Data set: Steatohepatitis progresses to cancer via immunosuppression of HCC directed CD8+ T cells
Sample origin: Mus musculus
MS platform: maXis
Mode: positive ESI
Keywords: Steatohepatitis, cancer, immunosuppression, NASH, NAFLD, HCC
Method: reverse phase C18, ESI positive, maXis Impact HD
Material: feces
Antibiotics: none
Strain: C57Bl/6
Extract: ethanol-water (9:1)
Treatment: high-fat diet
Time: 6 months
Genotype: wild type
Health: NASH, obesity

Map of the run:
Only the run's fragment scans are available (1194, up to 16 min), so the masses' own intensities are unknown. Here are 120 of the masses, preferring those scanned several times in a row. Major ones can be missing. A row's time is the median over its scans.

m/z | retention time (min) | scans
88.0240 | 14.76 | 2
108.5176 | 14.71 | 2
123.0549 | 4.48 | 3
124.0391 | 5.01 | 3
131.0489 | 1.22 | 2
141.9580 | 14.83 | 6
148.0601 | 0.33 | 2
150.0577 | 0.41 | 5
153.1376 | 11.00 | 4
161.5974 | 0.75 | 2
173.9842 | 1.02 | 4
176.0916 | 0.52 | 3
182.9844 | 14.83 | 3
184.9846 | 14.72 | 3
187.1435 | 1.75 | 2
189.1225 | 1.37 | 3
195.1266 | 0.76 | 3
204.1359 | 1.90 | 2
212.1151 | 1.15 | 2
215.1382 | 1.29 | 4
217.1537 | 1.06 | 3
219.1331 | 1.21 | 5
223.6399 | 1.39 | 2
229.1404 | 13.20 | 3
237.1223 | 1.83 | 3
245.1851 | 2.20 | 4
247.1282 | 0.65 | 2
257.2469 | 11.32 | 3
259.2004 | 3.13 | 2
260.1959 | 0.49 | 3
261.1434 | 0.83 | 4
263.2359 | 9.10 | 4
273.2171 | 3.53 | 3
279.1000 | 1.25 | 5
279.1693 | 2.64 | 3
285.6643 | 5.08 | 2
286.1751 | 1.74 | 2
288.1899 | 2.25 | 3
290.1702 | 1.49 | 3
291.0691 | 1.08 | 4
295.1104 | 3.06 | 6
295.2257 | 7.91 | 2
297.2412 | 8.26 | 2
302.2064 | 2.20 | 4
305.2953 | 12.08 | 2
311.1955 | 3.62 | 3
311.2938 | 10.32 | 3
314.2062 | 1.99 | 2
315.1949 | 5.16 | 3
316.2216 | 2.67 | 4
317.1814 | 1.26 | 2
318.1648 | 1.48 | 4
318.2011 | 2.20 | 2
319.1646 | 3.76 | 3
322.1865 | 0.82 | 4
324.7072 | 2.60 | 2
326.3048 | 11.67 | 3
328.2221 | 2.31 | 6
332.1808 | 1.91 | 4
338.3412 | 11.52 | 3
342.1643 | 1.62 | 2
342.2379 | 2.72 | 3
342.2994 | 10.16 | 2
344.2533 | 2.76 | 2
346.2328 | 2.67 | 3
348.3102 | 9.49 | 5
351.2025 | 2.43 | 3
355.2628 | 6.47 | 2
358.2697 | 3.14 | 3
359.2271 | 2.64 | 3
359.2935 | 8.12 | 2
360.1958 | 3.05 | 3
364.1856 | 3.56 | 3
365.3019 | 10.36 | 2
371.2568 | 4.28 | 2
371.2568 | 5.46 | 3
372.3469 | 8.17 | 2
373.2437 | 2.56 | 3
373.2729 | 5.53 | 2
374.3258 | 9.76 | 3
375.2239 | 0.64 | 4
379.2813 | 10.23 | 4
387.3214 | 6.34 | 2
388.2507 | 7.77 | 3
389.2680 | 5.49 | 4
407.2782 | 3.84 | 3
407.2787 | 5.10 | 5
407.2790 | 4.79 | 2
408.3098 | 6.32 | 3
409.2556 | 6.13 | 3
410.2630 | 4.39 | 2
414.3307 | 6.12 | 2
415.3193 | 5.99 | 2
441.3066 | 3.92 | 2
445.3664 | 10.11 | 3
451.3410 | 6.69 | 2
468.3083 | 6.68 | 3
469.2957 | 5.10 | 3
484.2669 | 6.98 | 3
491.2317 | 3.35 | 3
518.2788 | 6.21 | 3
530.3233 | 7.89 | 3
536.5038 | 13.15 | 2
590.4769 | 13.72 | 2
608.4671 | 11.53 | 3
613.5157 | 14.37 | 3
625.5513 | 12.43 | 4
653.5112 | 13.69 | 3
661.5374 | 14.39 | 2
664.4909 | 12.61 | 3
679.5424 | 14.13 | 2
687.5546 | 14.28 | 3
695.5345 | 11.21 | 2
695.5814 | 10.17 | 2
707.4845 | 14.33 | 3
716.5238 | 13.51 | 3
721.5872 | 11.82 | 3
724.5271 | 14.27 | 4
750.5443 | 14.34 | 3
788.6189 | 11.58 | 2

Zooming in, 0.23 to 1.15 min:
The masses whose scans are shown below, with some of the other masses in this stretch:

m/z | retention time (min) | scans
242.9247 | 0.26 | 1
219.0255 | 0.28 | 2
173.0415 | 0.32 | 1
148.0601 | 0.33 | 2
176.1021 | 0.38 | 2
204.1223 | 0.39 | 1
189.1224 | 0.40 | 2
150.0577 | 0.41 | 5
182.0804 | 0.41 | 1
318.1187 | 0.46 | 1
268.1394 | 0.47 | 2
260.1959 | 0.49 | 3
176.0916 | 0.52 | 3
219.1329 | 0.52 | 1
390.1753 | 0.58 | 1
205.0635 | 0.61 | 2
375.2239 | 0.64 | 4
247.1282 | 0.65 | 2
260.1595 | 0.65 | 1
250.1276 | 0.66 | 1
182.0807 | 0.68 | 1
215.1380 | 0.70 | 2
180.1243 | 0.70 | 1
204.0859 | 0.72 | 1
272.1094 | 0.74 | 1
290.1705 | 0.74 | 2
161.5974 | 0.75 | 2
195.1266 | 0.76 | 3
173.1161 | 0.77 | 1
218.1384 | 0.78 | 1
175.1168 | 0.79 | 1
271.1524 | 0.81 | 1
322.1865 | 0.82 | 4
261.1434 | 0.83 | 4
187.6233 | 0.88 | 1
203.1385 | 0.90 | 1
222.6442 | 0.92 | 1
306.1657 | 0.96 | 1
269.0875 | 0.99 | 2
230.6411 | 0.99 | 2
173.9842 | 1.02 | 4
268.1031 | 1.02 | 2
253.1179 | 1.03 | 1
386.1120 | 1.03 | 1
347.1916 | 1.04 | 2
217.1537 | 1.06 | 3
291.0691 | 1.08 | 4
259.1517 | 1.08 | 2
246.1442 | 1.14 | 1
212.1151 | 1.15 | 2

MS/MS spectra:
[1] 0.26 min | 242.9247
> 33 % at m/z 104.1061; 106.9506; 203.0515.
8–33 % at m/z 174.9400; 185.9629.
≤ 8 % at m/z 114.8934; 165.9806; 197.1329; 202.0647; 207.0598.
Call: Reads as inorganic or metal-containing ion. This scan alone may not settle the call. Confidence 0.78.

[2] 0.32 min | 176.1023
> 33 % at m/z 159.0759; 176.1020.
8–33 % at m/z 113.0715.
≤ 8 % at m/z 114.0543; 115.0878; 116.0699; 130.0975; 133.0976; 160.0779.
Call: Putatively Citrulline (C6H13N3O3, [M+H]+): NC(=O)NCCCC(N)C(=O)O. (Carboxylic acids and derivatives).
Fragment ions: 113.0715 C5H9N2O+ (loss of CH5NO2) | 114.0543 C5H8NO2+ (loss of CH6N2O) | 116.0699 C5H10NO2+ (loss of CH4N2O) | 130.0975 C5H12N3O+ (loss of CH2O2) | 133.0976 C5H13N2O2+ (loss of HNCO) | 159.0759 C6H11N2O3+ (loss of NH3) | 176.1020 precursor

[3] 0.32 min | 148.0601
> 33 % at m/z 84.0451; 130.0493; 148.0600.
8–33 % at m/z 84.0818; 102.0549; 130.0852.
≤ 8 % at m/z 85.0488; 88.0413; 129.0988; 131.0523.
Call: [M+H]+ of C5H9NO4: glutamic acid, NC(CCC(=O)O)C(=O)O. Confidence 0.93. Likely class: Carboxylic acids and derivatives.
Fragment ions: 84.0451 C4H6NO+ (loss of CH2O2 + H2O) | 102.0549 C4H8NO2+ (loss of CH2O2) | 130.0493 C5H8NO3+ (loss of H2O) | 148.0600 precursor
Candidates for C5H9NO4 [M+H]+, with the chance of each: 93% glutamic acid, NC(CCC(=O)O)C(=O)O | 7% none of these

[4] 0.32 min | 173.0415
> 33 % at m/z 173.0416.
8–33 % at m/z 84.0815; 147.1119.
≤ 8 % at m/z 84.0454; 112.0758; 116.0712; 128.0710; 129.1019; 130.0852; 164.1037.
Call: No formula scored well. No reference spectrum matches.

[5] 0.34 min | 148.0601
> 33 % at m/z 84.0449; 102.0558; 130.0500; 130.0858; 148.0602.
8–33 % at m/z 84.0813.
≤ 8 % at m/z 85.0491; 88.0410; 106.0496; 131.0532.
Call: [M+H]+ of C5H9NO4: glutamic acid, NC(CCC(=O)O)C(=O)O. Confidence 0.92. Likely class: Carboxylic acids and derivatives.
Fragment ions: 84.0449 C4H6NO+ (loss of CH2O2 + H2O) | 106.0496 C3H8NO3+ (loss of C2H2O) | 130.0500 C5H8NO3+ (loss of H2O) | 148.0602 precursor
Candidates for C5H9NO4 [M+H]+, with the chance of each: 92% glutamic acid, NC(CCC(=O)O)C(=O)O | 8% none of these

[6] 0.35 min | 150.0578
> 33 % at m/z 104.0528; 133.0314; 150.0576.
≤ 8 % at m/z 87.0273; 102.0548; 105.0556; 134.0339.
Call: [M+H]+ of C5H11NO2S: Methionine, CSCCC(N)C(=O)O. Confidence 0.91. Likely class: Carboxylic acids and derivatives.
Fragment ions: 102.0548 C4H8NO2+ (loss of CH4S) | 104.0528 C4H10NS+ (loss of CH2O2) | 133.0314 C5H9O2S+ (loss of NH3) | 150.0576 precursor
Candidates for C5H11NO2S [M+H]+, with the chance of each: 91% Methionine, CSCCC(N)C(=O)O | 9% none of these

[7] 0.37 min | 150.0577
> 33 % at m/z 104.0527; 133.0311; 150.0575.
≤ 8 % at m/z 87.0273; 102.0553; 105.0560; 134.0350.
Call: [M+H]+ of C5H11NO2S: Methionine, CSCCC(N)C(=O)O. Confidence 0.91. Likely class: Carboxylic acids and derivatives.
Fragment ions: 102.0553 C4H8NO2+ (loss of CH4S) | 104.0527 C4H10NS+ (loss of CH2O2) | 133.0311 C5H9O2S+ (loss of NH3) | 150.0575 precursor
Candidates for C5H11NO2S [M+H]+, with the chance of each: 91% Methionine, CSCCC(N)C(=O)O | 9% none of these

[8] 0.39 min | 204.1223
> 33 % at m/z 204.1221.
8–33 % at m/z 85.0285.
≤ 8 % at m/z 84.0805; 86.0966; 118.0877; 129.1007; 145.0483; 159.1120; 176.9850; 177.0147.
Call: Composition C9H18NO4+; not identified further. Confidence 1.00.
Fragment ions: 84.0805 C5H10N+ | 85.0285 C4H5O2+ | 86.0966 C5H12N+ | 145.0483 C6H9O4+ (loss of C3H9N) | 204.1221 precursor

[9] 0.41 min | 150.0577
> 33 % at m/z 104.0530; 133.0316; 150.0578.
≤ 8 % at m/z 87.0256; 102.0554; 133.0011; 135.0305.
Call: [M+H]+ of C5H11NO2S: Methionine, CSCCC(N)C(=O)O. Confidence 0.91. Likely class: Carboxylic acids and derivatives.
Fragment ions: 102.0554 C4H8NO2+ (loss of CH4S) | 104.0530 C4H10NS+ (loss of CH2O2) | 133.0316 C5H9O2S+ (loss of NH3) | 150.0578 precursor
Candidates for C5H11NO2S [M+H]+, with the chance of each: 91% Methionine, CSCCC(N)C(=O)O | 9% none of these

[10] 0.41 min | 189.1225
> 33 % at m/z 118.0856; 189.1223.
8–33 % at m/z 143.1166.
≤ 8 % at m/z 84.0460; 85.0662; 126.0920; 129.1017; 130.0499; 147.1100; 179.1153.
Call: C8H17N2O3+; most likely C8H16N2O3 as [M+H]+. No structure assigned. Confidence 0.91. Likely class: Carboxylic acids and derivatives.
Fragment ions: 118.0856 C5H12NO2+ (loss of C3H5NO) | 126.0920 C7H12NO+ (loss of CH5NO2) | 129.1017 C6H13N2O+ (loss of C2H4O2) | 130.0499 C5H8NO3+ (loss of C3H9N) | 143.1166 C7H15N2O+ (loss of CH2O2) | 189.1223 precursor

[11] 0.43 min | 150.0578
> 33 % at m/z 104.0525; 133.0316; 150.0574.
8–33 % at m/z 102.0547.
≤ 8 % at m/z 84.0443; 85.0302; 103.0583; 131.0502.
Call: [M+H]+ of C5H11NO2S: Methionine, CSCCC(N)C(=O)O. Confidence 0.91. Likely class: Carboxylic acids and derivatives.
Fragment ions: 102.0547 C4H8NO2+ (loss of CH4S) | 104.0525 C4H10NS+ (loss of CH2O2) | 133.0316 C5H9O2S+ (loss of NH3) | 150.0574 precursor
Candidates for C5H11NO2S [M+H]+, with the chance of each: 91% Methionine, CSCCC(N)C(=O)O | 9% none of these

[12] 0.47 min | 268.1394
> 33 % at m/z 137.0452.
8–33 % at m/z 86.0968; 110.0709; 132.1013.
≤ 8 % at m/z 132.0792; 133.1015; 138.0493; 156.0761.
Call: Tentative composition C10H22NO7+. Another ion of the same compound would help confirm this.

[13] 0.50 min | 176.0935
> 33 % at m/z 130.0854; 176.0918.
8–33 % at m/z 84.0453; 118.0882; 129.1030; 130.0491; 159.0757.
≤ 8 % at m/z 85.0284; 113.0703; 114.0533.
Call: Small ions: 85.0284 C4H5O2+. No formula scored well. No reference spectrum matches.

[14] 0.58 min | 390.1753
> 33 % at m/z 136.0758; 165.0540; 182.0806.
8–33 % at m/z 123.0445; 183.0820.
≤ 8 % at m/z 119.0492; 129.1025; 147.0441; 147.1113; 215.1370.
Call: Tentative composition C17H28NO9+. Confidence 0.56.
Fragment ions: 119.0492 C8H7O+ | 123.0445 C7H7O2+ | 136.0758 C8H10NO+ | 147.0441 C9H7O2+ | 165.0540 C9H9O3+ | 182.0806 C9H12NO3+

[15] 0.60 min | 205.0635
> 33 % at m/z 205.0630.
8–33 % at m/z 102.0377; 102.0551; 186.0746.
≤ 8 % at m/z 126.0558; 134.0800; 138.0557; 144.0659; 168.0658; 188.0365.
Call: Composition C7H13N2O3S+; not identified further. Confidence 0.93. Likely class: Carboxylic acids and derivatives.
Fragment ions: 102.0377 C4H8NS+ | 102.0551 C4H8NO2+ | 134.0800 C5H12NO3+ (loss of C2HNS) | 144.0659 C6H10NO3+ (loss of CH3NS) | 188.0365 C7H10NO3S+ (loss of NH3) | 205.0630 precursor

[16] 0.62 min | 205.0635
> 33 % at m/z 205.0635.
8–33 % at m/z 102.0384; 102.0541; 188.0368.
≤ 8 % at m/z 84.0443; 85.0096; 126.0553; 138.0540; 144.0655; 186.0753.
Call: Composition C7H13N2O3S+; not identified further. Confidence 0.93. Likely class: Carboxylic acids and derivatives.
Fragment ions: 84.0443 C4H6NO+ | 85.0096 C4H5S+ | 102.0541 C4H8NO2+ | 126.0553 C6H8NO2+ (loss of CH5NOS) | 138.0540 C7H8NO2+ | 144.0655 C6H10NO3+ (loss of CH3NS) | 188.0368 C7H10NO3S+ (loss of NH3) | 205.0635 precursor

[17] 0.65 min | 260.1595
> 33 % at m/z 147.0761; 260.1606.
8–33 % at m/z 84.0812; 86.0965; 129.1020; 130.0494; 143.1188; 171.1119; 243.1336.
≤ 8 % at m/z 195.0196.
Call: C11H22N3O4+; most likely C11H21N3O4 as [M+H]+. No structure assigned. Confidence 0.81. Likely class: Carboxylic acids and derivatives.
Fragment ions: 84.0812 C5H10N+ | 86.0965 C5H12N+ | 129.1020 C6H13N2O+ | 130.0494 C5H8NO3+ | 147.0761 C5H11N2O3+ | 171.1119 C8H15N2O2+ (loss of C3H7NO2) | 243.1336 C11H19N2O4+ (loss of NH3) | 260.1606 precursor
Candidates for C11H21N3O4 [M+H]+, with the chance of each: 15% leucyl-glutamine, CC(C)CC(N)C(=O)NC(CCC(N)=O)C(=O)O | 85% none of these

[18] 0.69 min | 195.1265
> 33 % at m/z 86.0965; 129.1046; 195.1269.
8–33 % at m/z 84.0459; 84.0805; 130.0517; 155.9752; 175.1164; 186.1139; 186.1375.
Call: Small ions: 86.0965 C5H12N+. No formula scored well. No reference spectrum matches.

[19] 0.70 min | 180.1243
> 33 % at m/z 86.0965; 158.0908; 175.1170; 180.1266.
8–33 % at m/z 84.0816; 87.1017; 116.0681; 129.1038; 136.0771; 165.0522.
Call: Small ions: 86.0965 C5H12N+. No formula scored well. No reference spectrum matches.

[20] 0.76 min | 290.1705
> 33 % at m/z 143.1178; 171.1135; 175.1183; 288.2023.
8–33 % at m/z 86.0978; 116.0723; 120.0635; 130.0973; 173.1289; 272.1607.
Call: Tentative composition C12H24N3O5+.

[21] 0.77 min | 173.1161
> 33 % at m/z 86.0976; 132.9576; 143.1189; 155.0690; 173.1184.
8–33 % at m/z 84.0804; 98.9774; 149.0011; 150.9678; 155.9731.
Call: No formula scored well. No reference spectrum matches.

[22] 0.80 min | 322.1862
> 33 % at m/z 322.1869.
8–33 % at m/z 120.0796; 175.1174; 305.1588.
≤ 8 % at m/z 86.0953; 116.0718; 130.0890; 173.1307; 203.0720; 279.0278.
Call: Tentative composition C15H24N5O3+.

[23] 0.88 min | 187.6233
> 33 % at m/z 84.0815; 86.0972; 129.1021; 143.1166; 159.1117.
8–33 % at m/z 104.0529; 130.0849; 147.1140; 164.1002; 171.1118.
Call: No formula scored well. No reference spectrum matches.

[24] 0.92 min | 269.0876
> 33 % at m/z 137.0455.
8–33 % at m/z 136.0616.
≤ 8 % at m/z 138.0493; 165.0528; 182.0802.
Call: [M+H]+ of C10H12N4O5: Inosine, O=c1nc[nH]c2c1ncn2C1OC(CO)C(O)C1O. Confidence 0.91. Likely class: Purine nucleosides.
Fragment ions: 137.0455 C5H5N4O+ | 182.0802 C9H12NO3+ (loss of CHN3O2)
Candidates for C10H12N4O5 [M+H]+, with the chance of each: 91% Inosine, O=c1nc[nH]c2c1ncn2C1OC(CO)C(O)C1O | 9% none of these

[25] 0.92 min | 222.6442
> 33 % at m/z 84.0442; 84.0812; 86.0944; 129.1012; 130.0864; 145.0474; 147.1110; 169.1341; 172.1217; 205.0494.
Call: No formula scored well. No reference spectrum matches.

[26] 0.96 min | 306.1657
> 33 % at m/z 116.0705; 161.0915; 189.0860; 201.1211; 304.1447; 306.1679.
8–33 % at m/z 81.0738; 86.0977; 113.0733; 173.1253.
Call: Small ions: 161.0915 C6H13N2O3+, 116.0705 C5H10NO2+. No formula scored well. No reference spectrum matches.

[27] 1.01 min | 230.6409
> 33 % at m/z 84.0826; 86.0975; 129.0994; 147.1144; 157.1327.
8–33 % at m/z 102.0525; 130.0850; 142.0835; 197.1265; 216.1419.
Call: No formula scored well. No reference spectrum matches.

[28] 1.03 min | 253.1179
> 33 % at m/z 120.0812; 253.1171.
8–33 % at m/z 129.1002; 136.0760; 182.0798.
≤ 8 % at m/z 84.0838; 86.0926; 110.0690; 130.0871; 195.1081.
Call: Tentative composition C12H17N2O4+. Confidence 0.57. Likely class: Carboxylic acids and derivatives.
Fragment ions: 120.0812 C8H10N+ | 136.0760 C8H10NO+ | 182.0798 C9H12NO3+ (loss of C3H5NO) | 253.1171 precursor

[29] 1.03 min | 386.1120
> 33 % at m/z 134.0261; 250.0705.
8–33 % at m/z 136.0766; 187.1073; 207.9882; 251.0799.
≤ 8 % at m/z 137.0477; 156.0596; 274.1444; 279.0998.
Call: Likely NC(CCSCC1OC(n2cnc3c(O)ncnc32)C(O)C1O)C(=O)O (C14H19N5O6S, [M+H]+). Confidence 0.83. Likely class: 5'-deoxyribonucleosides.
Fragment ions: 134.0261 C4H8NO2S+ | 156.0596 C6H10N3S+ | 187.1073 C8H15N2O3+ | 251.0799 C7H15N4O4S+
Candidates for C14H19N5O6S [M+H]+, with the chance of each: 83% NC(CCSCC1OC(n2cnc3c(O)ncnc32)C(O)C1O)C(=O)O | 17% none of these

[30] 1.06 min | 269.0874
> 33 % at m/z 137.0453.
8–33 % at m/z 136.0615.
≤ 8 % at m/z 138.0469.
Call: [M+H]+ of C10H12N4O5: Inosine, O=c1nc[nH]c2c1ncn2C1OC(CO)C(O)C1O. Confidence 0.91. Likely class: Purine nucleosides.
Fragment ions: 137.0453 C5H5N4O+
Candidates for C10H12N4O5 [M+H]+, with the chance of each: 91% Inosine, O=c1nc[nH]c2c1ncn2C1OC(CO)C(O)C1O | 9% none of these

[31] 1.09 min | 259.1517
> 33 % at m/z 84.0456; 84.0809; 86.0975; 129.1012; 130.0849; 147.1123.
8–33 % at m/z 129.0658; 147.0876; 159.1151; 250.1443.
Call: Small ions: 84.0809 C5H10N+. No formula scored well. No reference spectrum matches.

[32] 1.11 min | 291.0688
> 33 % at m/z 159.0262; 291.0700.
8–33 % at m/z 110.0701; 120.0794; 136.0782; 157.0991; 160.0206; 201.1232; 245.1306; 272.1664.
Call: Composition C10H12N4NaO5+; not identified further. Another ion of the same compound would help confirm this.

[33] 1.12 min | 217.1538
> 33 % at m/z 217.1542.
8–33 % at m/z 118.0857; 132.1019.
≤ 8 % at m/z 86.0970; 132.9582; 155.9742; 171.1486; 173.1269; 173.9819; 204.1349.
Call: C10H21N2O3+; most likely C10H20N2O3 as [M+H]+. No structure assigned. Confidence 0.93. Likely class: Carboxylic acids and derivatives.
Fragment ions: 86.0970 C5H12N+ | 118.0857 C5H12NO2+ (loss of C5H9NO) | 132.1019 C6H14NO2+ (loss of C4H7NO) | 171.1486 C9H19N2O+ (loss of CH2O2) | 217.1542 precursor

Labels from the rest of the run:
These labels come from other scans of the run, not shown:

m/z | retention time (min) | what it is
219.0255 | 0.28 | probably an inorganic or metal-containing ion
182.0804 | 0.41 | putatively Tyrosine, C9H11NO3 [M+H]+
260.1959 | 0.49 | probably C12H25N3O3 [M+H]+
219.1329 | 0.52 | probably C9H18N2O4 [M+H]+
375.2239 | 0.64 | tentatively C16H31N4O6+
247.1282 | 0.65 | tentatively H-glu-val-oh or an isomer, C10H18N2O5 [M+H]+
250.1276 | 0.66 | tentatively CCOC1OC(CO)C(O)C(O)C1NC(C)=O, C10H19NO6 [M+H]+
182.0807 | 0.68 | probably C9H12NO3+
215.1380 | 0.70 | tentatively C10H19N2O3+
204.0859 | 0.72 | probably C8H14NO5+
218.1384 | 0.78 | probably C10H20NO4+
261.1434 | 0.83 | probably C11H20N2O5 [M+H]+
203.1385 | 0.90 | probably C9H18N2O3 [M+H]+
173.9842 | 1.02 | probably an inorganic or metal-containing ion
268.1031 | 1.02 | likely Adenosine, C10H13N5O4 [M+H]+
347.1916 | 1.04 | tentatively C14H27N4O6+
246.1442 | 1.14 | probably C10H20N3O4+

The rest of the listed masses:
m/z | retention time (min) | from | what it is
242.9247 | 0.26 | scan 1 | probably an inorganic or metal-containing ion
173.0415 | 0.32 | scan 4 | unassigned
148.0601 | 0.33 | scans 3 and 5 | glutamic acid, C5H9NO4 [M+H]+
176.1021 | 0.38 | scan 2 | putatively Citrulline, C6H13N3O3 [M+H]+
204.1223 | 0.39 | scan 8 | C9H18NO4+
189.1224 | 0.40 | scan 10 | probably C8H16N2O3 [M+H]+
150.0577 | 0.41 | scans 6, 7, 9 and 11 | Methionine, C5H11NO2S [M+H]+
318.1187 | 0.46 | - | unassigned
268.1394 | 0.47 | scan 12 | tentatively C10H22NO7+
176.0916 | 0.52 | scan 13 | unassigned
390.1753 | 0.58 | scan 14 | tentatively C17H28NO9+
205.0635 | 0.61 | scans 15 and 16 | C7H13N2O3S+
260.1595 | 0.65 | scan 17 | probably C11H21N3O4 [M+H]+
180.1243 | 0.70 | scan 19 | unassigned
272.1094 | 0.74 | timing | probably [M+Na]+ of the molecule that gives 250.1276 (tentatively CCOC1OC(CO)C(O)C(O)C1NC(C)=O)
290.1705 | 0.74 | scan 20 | tentatively C12H24N3O5+
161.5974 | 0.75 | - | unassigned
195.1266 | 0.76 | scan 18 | unassigned
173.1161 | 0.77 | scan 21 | unassigned
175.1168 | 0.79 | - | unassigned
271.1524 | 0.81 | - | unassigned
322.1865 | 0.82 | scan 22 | tentatively C15H24N5O3+
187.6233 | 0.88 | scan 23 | unassigned
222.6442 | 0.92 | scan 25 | unassigned
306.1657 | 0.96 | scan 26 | unassigned
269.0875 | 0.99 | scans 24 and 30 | Inosine, C10H12N4O5 [M+H]+
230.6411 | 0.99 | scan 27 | unassigned
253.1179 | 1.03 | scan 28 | tentatively C12H17N2O4+
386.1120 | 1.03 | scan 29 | likely NC(CCSCC1OC(n2cnc3c(O)ncnc32)C(O)C1O)C(=O)O, C14H19N5O6S [M+H]+
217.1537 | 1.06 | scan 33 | probably C10H20N2O3 [M+H]+
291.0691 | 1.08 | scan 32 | probably C10H12N4NaO5+
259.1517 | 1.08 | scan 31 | unassigned
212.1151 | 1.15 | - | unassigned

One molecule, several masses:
- At 0.66 min, 2 masses probably come from one molecule, tentatively CCOC1OC(CO)C(O)C(O)C1NC(C)=O (C10H19NO6): 250.1276 [M+H]+ and 272.1094 [M+Na]+.